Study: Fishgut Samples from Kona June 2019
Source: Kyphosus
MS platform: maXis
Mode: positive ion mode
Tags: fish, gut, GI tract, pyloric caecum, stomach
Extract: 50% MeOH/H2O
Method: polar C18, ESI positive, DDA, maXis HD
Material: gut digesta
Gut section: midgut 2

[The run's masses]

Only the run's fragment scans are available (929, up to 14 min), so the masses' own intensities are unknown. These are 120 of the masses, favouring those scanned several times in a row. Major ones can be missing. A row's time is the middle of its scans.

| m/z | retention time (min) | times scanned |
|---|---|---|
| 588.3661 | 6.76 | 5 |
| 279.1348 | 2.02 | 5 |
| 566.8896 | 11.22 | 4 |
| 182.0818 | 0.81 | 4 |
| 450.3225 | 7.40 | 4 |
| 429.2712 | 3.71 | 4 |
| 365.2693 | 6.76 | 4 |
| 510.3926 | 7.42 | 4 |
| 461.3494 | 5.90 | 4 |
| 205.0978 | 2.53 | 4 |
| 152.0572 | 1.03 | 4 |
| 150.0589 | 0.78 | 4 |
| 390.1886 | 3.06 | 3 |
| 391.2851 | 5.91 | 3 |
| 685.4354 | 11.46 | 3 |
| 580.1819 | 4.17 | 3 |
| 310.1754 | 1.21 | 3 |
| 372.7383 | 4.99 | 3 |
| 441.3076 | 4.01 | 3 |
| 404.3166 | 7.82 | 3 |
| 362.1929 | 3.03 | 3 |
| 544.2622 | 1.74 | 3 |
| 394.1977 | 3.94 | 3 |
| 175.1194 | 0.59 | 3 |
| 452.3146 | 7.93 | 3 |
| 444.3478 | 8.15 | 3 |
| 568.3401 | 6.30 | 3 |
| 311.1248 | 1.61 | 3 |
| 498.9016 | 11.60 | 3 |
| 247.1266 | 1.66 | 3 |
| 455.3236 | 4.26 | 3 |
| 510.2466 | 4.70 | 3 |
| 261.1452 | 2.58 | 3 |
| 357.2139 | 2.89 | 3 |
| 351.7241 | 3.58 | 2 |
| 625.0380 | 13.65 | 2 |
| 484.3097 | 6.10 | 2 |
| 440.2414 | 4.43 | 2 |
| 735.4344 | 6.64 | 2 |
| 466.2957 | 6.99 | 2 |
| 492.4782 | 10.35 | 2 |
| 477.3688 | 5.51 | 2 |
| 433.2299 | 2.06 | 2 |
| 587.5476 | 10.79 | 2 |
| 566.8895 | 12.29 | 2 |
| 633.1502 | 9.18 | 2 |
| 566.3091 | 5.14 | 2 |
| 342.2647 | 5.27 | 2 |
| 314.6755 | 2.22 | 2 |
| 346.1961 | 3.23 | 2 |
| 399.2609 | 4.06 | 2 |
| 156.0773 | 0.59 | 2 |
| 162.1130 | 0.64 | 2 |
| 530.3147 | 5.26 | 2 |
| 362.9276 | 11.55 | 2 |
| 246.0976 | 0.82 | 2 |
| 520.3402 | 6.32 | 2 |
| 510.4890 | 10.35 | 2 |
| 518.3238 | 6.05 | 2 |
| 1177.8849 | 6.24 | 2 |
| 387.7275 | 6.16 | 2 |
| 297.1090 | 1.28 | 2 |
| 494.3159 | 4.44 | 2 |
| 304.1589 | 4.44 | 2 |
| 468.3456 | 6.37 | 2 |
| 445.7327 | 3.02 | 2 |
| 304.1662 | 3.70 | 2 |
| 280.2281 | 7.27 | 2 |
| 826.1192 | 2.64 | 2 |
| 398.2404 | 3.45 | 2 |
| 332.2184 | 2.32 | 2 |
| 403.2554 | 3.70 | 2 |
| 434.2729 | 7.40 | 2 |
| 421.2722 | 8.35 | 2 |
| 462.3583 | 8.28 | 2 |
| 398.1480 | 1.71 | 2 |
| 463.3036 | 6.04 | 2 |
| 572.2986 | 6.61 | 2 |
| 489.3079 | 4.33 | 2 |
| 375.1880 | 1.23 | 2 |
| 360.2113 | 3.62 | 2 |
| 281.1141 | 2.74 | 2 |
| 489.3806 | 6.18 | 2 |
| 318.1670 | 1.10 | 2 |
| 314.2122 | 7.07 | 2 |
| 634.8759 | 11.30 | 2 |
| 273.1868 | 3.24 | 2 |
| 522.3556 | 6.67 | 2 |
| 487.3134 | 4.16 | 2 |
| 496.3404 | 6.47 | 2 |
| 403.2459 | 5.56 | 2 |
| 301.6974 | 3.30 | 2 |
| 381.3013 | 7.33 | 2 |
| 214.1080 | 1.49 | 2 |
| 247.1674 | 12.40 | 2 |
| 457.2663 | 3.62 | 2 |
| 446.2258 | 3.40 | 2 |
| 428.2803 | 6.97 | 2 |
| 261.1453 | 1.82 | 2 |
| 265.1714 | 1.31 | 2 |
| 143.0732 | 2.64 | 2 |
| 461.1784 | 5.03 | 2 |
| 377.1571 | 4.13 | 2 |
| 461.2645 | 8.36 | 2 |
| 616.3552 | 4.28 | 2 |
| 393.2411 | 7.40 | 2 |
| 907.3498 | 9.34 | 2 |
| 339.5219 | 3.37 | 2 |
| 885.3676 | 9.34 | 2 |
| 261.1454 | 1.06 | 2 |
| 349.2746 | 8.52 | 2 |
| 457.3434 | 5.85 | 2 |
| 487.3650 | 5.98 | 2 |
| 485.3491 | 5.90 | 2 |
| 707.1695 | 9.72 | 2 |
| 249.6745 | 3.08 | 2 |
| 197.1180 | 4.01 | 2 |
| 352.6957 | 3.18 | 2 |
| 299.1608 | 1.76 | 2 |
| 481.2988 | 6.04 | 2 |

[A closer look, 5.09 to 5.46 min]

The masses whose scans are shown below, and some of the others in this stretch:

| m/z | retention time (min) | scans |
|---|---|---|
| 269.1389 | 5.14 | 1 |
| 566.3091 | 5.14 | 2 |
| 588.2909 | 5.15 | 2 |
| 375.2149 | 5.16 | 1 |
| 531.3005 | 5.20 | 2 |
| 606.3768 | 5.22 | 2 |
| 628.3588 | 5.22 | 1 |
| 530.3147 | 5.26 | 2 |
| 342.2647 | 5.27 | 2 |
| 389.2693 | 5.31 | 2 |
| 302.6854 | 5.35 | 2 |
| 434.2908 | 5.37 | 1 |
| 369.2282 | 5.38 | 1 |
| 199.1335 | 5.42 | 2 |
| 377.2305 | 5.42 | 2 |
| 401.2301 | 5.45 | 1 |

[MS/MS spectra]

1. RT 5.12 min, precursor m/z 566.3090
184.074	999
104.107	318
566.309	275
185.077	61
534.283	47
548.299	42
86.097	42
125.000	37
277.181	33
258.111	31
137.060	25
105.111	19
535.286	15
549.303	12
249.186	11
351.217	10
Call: Ion formula probably C26H49NO10P+. Estimated probability 0.63.
Assigned peaks:
86.097 = C5H12N+
104.107 = C5H14NO+
184.074 = C5H15NO4P+
534.283 = C25H45NO9P+ loss of CH4O
548.299 = C26H47NO9P+ loss of H2O
566.309 = C26H49NO10P+ precursor

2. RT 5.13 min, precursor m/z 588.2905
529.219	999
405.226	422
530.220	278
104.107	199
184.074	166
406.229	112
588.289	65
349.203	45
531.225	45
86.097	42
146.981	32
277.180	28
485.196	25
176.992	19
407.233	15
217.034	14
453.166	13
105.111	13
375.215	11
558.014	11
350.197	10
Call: C26H48NNaO10P+; most likely C26H48NO10P as [M+Na]+. No structure assigned. Estimated probability 0.91.
Candidates for C26H48NO10P [M+Na]+, with the chance of each:
CCCCCC(O)C=CC1C(O)CC(O)C1CC=CCC(=O)OC(CO)COP(=O)([O-])OCC[N+](C)(C)C (in silico) (0.19)
none of these (0.81)
Assigned peaks:
86.097 = C5H12N+
104.107 = C5H14NO+
349.203 = C20H29O5+
529.219 = C23H39NaO10P+ loss of C3H9N
588.289 = C26H48NNaO10P+ precursor

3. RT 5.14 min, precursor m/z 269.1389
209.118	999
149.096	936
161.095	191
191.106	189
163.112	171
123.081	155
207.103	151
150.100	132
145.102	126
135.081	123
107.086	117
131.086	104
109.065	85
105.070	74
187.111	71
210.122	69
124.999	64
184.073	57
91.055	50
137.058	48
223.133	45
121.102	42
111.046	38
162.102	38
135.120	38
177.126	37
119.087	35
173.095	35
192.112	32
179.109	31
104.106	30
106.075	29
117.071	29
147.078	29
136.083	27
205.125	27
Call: C14H21O5+; most likely C14H20O5 as [M+H]+. No structure assigned. Estimated probability 0.94.
Candidates for C14H20O5 [M+H]+, with the chance of each:
3,4-dimethyl-5-carboxyethyl-2-furanpentanoic acid, Cc1c(CCCCC(=O)O)oc(CCC(=O)O)c1C (0.38)
CC(=O)C1CCC(C)C2CCC3(C)OOC12C(=O)O3 (0.10)
2-[2-(carboxymethyl)-5-hydroxy-2-adamantyl]acetic acid, O=C(O)CC1(CC(=O)O)C2CC3CC1CC(O)(C3)C2 (0.05)
CC1CCC2CC(=O)OC3OC4(C)CCC1C23OO4 (0.04)
none of these (0.43)
Assigned peaks:
91.055 = C7H7+ loss of C7H14O5
105.070 = C8H9+ loss of C6H12O5
107.086 = C8H11+ loss of C6H10O5
109.065 = C7H9O+ loss of C7H12O4
121.102 = C9H13+ loss of C5H8O5
123.081 = C8H11O+ loss of C6H10O4
131.086 = C10H11+ loss of C4H10O5
135.081 = C9H11O+ loss of C5H10O4
145.102 = C11H13+ loss of C3H8O5
149.096 = C10H13O+ loss of C4H8O4
163.112 = C11H15O+ loss of C3H6O4
207.103 = C12H15O3+ loss of C2H6O2
209.118 = C12H17O3+ loss of C2H4O2
223.133 = C13H19O3+ loss of CH2O2

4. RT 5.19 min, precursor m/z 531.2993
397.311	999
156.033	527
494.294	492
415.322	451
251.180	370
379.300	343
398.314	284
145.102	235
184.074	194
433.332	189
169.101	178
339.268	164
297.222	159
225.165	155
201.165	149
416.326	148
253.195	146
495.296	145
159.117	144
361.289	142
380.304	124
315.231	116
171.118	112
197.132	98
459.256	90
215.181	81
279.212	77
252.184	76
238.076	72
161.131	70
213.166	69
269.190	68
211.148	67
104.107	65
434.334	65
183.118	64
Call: Small ions: 171.118 C13H15+, 169.101 C13H13+, 159.117 C12H15+, 145.102 C11H13+, 104.107 C5H14NO+. Formula: undetermined. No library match.

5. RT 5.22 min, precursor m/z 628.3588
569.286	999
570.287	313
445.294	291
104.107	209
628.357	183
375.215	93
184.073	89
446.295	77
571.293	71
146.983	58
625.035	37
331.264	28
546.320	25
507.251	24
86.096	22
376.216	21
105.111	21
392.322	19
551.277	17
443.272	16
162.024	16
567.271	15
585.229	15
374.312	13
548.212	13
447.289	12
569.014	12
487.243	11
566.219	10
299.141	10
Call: Ion formula probably C30H56NNaO9P+. This spectrum alone may not be enough to confirm it. Estimated probability 0.52.
Assigned peaks:
104.107 = C5H14NO+
146.983 = C2H5NaO4P+
569.286 = C27H47NaO9P+ loss of C3H9N
628.357 = C30H56NNaO9P+ precursor

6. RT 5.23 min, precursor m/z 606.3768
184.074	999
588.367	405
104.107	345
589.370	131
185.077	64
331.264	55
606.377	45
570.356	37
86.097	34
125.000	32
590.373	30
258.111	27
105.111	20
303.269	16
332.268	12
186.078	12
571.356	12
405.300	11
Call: Neutral losses: H2O to 588.367. Small ions: 104.107 C5H14NO+. Formula: undetermined. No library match.

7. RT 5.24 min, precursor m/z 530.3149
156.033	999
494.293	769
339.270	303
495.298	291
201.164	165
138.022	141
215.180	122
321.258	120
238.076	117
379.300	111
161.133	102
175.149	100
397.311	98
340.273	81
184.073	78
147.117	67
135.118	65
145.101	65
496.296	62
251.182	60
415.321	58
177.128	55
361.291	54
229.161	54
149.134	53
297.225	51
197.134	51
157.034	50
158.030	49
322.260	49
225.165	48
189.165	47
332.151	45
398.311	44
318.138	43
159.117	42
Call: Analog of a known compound (CC(CCC(=O)NC(CCS(=O)(=O)O)C(=O)O)C1CCC2C3C(O)CC4CC(O)CCC4(C)C3CCC12C); mass difference -27.9949, -CO. So [M+H]+ of C27H47NO7S. The scaffold is a hypothesis.
Assigned peaks:
135.118 = C10H15+
138.022 = C3H8NO3S+
147.117 = C11H15+
156.033 = C3H10NO4S+
158.030 = C2H8NO7+
159.117 = C12H15+
161.133 = C12H17+
175.149 = C13H19+
177.128 = C12H17O+
189.165 = C14H21+
201.164 = C15H21+
215.180 = C16H23+
229.161 = C16H21O+
238.076 = C8H16NO5S+
318.138 = C14H24NO5S+
321.258 = C24H33+
339.270 = C24H35O+
494.293 = C27H44NO5S+ loss of 2 H2O

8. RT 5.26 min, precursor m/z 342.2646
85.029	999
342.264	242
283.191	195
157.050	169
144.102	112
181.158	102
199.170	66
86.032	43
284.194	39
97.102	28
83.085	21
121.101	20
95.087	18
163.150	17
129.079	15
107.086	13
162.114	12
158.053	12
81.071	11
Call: Fragments are those of a acylcarnitine. Mass fits CAR 12:1, C19H35NO4, as [M+H]+.
Assigned peaks:
85.029 = C4H5O2+
144.102 = C7H14NO2+ loss of C12H22O2
157.050 = C7H9O4+ loss of C12H27N
181.158 = C12H21O+ loss of C7H15NO3
199.170 = C12H23O2+ loss of C7H13NO2
283.191 = C16H27O4+ loss of C3H9N
342.264 = C19H36NO4+ precursor

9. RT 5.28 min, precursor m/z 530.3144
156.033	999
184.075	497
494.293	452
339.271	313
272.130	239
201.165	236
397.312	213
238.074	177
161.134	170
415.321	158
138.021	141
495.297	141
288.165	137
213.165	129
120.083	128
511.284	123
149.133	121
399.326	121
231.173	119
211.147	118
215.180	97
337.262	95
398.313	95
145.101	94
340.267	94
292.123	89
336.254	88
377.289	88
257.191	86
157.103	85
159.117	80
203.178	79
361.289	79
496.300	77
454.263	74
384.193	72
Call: Neutral losses: 2 H2O to 494.293. Small ions: 159.117 C12H15+, 149.133 C11H17+. Formula: undetermined. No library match.

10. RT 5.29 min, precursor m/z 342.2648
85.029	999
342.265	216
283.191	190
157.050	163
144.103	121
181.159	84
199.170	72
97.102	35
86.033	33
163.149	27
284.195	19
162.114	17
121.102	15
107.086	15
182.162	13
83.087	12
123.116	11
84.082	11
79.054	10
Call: CAR 12:1, C19H35NO4, [M+H]+; acylcarnitine by its class-specific fragments.
Assigned peaks:
85.029 = C4H5O2+
144.103 = C7H14NO2+ loss of C12H22O2
157.050 = C7H9O4+ loss of C12H27N
181.159 = C12H21O+ loss of C7H15NO3
199.170 = C12H23O2+ loss of C7H13NO2
283.191 = C16H27O4+ loss of C3H9N
342.265 = C19H36NO4+ precursor

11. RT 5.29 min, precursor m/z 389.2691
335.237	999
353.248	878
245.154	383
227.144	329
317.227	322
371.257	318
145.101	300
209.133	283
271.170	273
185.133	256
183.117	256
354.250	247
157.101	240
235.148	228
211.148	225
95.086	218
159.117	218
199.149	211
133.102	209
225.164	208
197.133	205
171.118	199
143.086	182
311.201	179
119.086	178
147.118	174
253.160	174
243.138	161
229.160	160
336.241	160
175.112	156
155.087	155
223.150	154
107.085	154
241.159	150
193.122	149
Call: 3alpha,6beta,7beta,12alpha-Tetrahydroxy-5beta-cholan-24-oic Acid, C24H40O6, [M+H-2H2O]+, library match (level 2). SMILES CC(CCC(=O)O)C1CCC2C3C(O)C(O)C4CC(O)CCC4(C)C3CC(O)C12C Alternative with the same formula: 1beta-Hydroxycholic acid (CC(CCC(=O)O)C1CCC2C3C(O)CC4CC(O)CC(O)C4(C)C3CC(O)C12C).
Assigned peaks:
95.086 = C7H11+
107.085 = C8H11+
119.086 = C9H11+
133.102 = C10H13+
143.086 = C11H11+
145.101 = C11H13+
147.118 = C11H15+
157.101 = C12H13+
159.117 = C12H15+
171.118 = C13H15+
175.112 = C12H15O+
183.117 = C14H15+
185.133 = C14H17+
197.133 = C15H17+ loss of C9H20O4
199.149 = C15H19+ loss of C9H18O4
209.133 = C16H17+
211.148 = C16H19+ loss of C8H18O4
225.164 = C17H21+ loss of C7H16O4
227.144 = C16H19O+ loss of C8H18O3
229.160 = C16H21O+ loss of C8H16O3
243.138 = C16H19O2+ loss of C8H18O2
245.154 = C16H21O2+ loss of C8H16O2
271.170 = C18H23O2+ loss of C6H14O2
317.227 = C24H29+
335.237 = C24H31O+ loss of 3 H2O
353.248 = C24H33O2+ loss of 2 H2O

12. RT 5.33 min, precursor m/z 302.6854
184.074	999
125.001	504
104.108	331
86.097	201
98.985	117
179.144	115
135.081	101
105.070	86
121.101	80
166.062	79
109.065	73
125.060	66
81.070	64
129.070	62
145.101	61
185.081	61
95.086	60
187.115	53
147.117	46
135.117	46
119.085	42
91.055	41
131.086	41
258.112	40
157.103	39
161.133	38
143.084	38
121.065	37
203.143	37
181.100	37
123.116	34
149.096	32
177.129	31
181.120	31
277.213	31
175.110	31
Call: Small ions: 95.086 C7H11+, 86.097 C5H12N+, 81.070 C6H9+. Formula: undetermined. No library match.

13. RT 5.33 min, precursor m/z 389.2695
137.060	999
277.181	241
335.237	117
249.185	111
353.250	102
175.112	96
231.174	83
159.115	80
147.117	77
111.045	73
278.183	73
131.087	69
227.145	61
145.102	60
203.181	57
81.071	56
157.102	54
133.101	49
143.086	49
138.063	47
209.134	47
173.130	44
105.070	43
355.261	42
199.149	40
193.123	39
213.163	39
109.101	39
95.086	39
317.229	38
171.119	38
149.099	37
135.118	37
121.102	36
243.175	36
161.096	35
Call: The ion is C24H37O4+. Estimated probability 1.00.
Assigned peaks:
81.071 = C6H9+
105.070 = C8H9+
111.045 = C6H7O2+
133.101 = C10H13+
137.060 = C8H9O2+
143.086 = C11H11+
145.102 = C11H13+
147.117 = C11H15+
157.102 = C12H13+
175.112 = C12H15O+
203.181 = C15H23+ loss of C9H14O4
209.134 = C16H17+
227.145 = C16H19O+ loss of C8H18O3
231.174 = C16H23O+ loss of C8H14O3
249.185 = C16H25O2+ loss of C8H12O2
277.181 = C17H25O3+ loss of C7H12O
335.237 = C24H31O+ loss of 3 H2O
353.250 = C24H33O2+ loss of 2 H2O

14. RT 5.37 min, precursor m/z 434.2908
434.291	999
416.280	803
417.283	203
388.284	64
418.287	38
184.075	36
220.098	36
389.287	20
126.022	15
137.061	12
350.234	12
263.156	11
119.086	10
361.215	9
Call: C25H40NO5+; most likely C25H39NO5 as [M+H]+. No structure assigned. Estimated probability 0.79.
Assigned peaks:
220.098 = C12H14NO3+
388.284 = C24H38NO3+ loss of CH2O2
416.280 = C25H38NO4+ loss of H2O
434.291 = C25H40NO5+ precursor

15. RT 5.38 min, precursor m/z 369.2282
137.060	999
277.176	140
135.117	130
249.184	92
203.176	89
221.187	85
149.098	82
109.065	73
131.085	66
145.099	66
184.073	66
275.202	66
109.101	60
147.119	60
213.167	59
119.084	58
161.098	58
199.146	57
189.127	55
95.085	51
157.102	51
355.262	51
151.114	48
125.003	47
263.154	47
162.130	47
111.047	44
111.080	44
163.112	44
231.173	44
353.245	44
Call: Ion formula probably C20H33O6+. Estimated probability 0.52.
Candidates for C20H32O6 [M+H]+, with the chance of each:
1,4-di-O-acetyl hygrophorone E10, CCCCCCCCCCC(=O)C1(O)C(OC(C)=O)C=CC1OC(C)=O (0.23)
none of these (0.77)
Assigned peaks:
95.085 = C7H11+
109.065 = C7H9O+
109.101 = C8H13+
131.085 = C10H11+
135.117 = C10H15+
137.060 = C8H9O2+
149.098 = C10H13O+
157.102 = C12H13+
163.112 = C11H15O+
189.127 = C13H17O+ loss of C7H16O5
249.184 = C16H25O2+ loss of C4H8O4
275.202 = C18H27O2+ loss of C2H6O4

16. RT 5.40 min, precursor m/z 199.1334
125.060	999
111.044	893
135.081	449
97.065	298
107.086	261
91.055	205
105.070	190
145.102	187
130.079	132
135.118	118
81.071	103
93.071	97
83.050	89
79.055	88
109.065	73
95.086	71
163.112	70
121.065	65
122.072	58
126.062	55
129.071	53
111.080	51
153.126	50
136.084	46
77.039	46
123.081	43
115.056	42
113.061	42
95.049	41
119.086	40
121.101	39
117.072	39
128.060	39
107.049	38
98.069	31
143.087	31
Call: C11H19O3+; most likely C11H18O3 as [M+H]+. No structure assigned. Estimated probability 0.96.
Assigned peaks:
77.039 = C6H5+
79.055 = C6H7+ loss of C5H12O3
81.071 = C6H9+ loss of C5H10O3
83.050 = C5H7O+ loss of C6H12O2
91.055 = C7H7+
93.071 = C7H9+ loss of C4H10O3
95.049 = C6H7O+ loss of C5H12O2
95.086 = C7H11+ loss of C4H8O3
97.065 = C6H9O+ loss of C5H10O2
105.070 = C8H9+
107.086 = C8H11+ loss of C3H8O3
109.065 = C7H9O+ loss of C4H10O2
111.044 = C6H7O2+ loss of C5H12O
121.065 = C8H9O+
123.081 = C8H11O+ loss of C3H8O2
125.060 = C7H9O2+ loss of C4H10O
129.071 = C10H9+
130.079 = C10H10+•
135.081 = C9H11O+
135.118 = C10H15+ loss of CH2O2 + H2O
145.102 = C11H13+ loss of 3 H2O
163.112 = C11H15O+ loss of 2 H2O

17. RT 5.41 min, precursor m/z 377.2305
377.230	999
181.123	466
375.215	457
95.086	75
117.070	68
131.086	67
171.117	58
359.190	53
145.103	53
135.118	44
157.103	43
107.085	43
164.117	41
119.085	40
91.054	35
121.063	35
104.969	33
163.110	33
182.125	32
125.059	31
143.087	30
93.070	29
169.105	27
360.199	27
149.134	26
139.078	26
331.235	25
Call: C20H34NaO5+; most likely C20H34O5 as [M+Na]+. No structure assigned. This scan alone may not settle the call. Estimated probability 0.77.
Candidates for C20H34O5 [M+Na]+, with the chance of each:
dinoprost, CCCCCC(O)C=CC1C(O)CC(O)C1CC=CCCCC(=O)O (0.27)
6-beta-Prostaglandin I1, CCCCCC(O)C=CC1C(O)CC2OC(CCCCC(=O)O)CC21 (0.03)
alprostadil, CCCCCC(O)C=CC1C(O)CC(=O)C1CCCCCCC(=O)O (0.03)
PGD1, CCCCCC(O)C=CC1C(=O)CC(O)C1CCCCCCC(=O)O (0.03)
none of these (0.64)
Assigned peaks:
91.054 = C7H7+
93.070 = C7H9+
95.086 = C7H11+
117.070 = C9H9+
119.085 = C9H11+
121.063 = C6H10NaO+
125.059 = C7H9O2+
131.086 = C10H11+
135.118 = C10H15+
143.087 = C11H11+
157.103 = C12H13+
163.110 = C9H16NaO+
171.117 = C13H15+
181.123 = C11H17O2+ loss of C9H17NaO3
377.230 = C20H34NaO5+ precursor

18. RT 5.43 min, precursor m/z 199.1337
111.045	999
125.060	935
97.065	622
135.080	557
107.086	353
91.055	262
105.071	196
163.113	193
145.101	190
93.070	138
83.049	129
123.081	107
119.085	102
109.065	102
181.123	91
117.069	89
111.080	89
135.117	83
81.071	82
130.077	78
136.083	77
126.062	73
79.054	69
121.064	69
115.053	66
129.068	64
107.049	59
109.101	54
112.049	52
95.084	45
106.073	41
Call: C11H19O3+; most likely C11H18O3 as [M+H]+. No structure assigned. Estimated probability 0.90.
Assigned peaks:
79.054 = C6H7+ loss of C5H12O3
81.071 = C6H9+ loss of C5H10O3
83.049 = C5H7O+ loss of C6H12O2
91.055 = C7H7+
93.070 = C7H9+ loss of C4H10O3
97.065 = C6H9O+ loss of C5H10O2
105.071 = C8H9+
107.049 = C7H7O+
107.086 = C8H11+ loss of C3H8O3
109.065 = C7H9O+ loss of C4H10O2
109.101 = C8H13+ loss of C3H6O3
111.045 = C6H7O2+ loss of C5H12O
111.080 = C7H11O+ loss of C4H8O2
119.085 = C9H11+
121.064 = C8H9O+
123.081 = C8H11O+ loss of C3H8O2
125.060 = C7H9O2+ loss of C4H10O
135.080 = C9H11O+
135.117 = C10H15+ loss of CH2O2 + H2O
145.101 = C11H13+ loss of 3 H2O
163.113 = C11H15O+ loss of 2 H2O
181.123 = C11H17O2+ loss of H2O

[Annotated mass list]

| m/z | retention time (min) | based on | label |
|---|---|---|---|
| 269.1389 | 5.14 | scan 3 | probably C14H20O5 [M+H]+ |
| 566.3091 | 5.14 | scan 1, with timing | probably [M+H]+ of the molecule that gives 588.2909 (C26H48NO10P) |
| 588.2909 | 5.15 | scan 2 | probably C26H48NO10P [M+Na]+ |
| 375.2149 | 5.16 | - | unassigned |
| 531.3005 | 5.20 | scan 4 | unassigned |
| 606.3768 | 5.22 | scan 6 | unassigned |
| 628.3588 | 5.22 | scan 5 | tentatively C30H56NNaO9P+ |
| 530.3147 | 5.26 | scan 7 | probably C27H47NO7S [M+H]+ |
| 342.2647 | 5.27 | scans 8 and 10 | CAR 12:1, C19H35NO4 [M+H]+ |
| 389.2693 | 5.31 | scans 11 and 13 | putatively 3alpha,6beta,7beta,12alpha-Tetrahydroxy-5beta-cholan-24-oic Acid or an isomer, C24H40O6 [M+H-2H2O]+ |
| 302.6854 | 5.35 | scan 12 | unassigned |
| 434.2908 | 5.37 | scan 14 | probably C25H39NO5 [M+H]+ |
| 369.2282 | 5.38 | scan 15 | tentatively C20H33O6+ |
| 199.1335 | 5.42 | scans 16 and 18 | probably C11H18O3 [M+H]+ |
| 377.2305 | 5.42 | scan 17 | probably C20H34O5 [M+Na]+ |
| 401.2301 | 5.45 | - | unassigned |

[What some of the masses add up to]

- At 5.15 min, 2 masses probably come from one molecule, C26H48NO10P: 588.2909 [M+Na]+ and 566.3091 [M+H]+.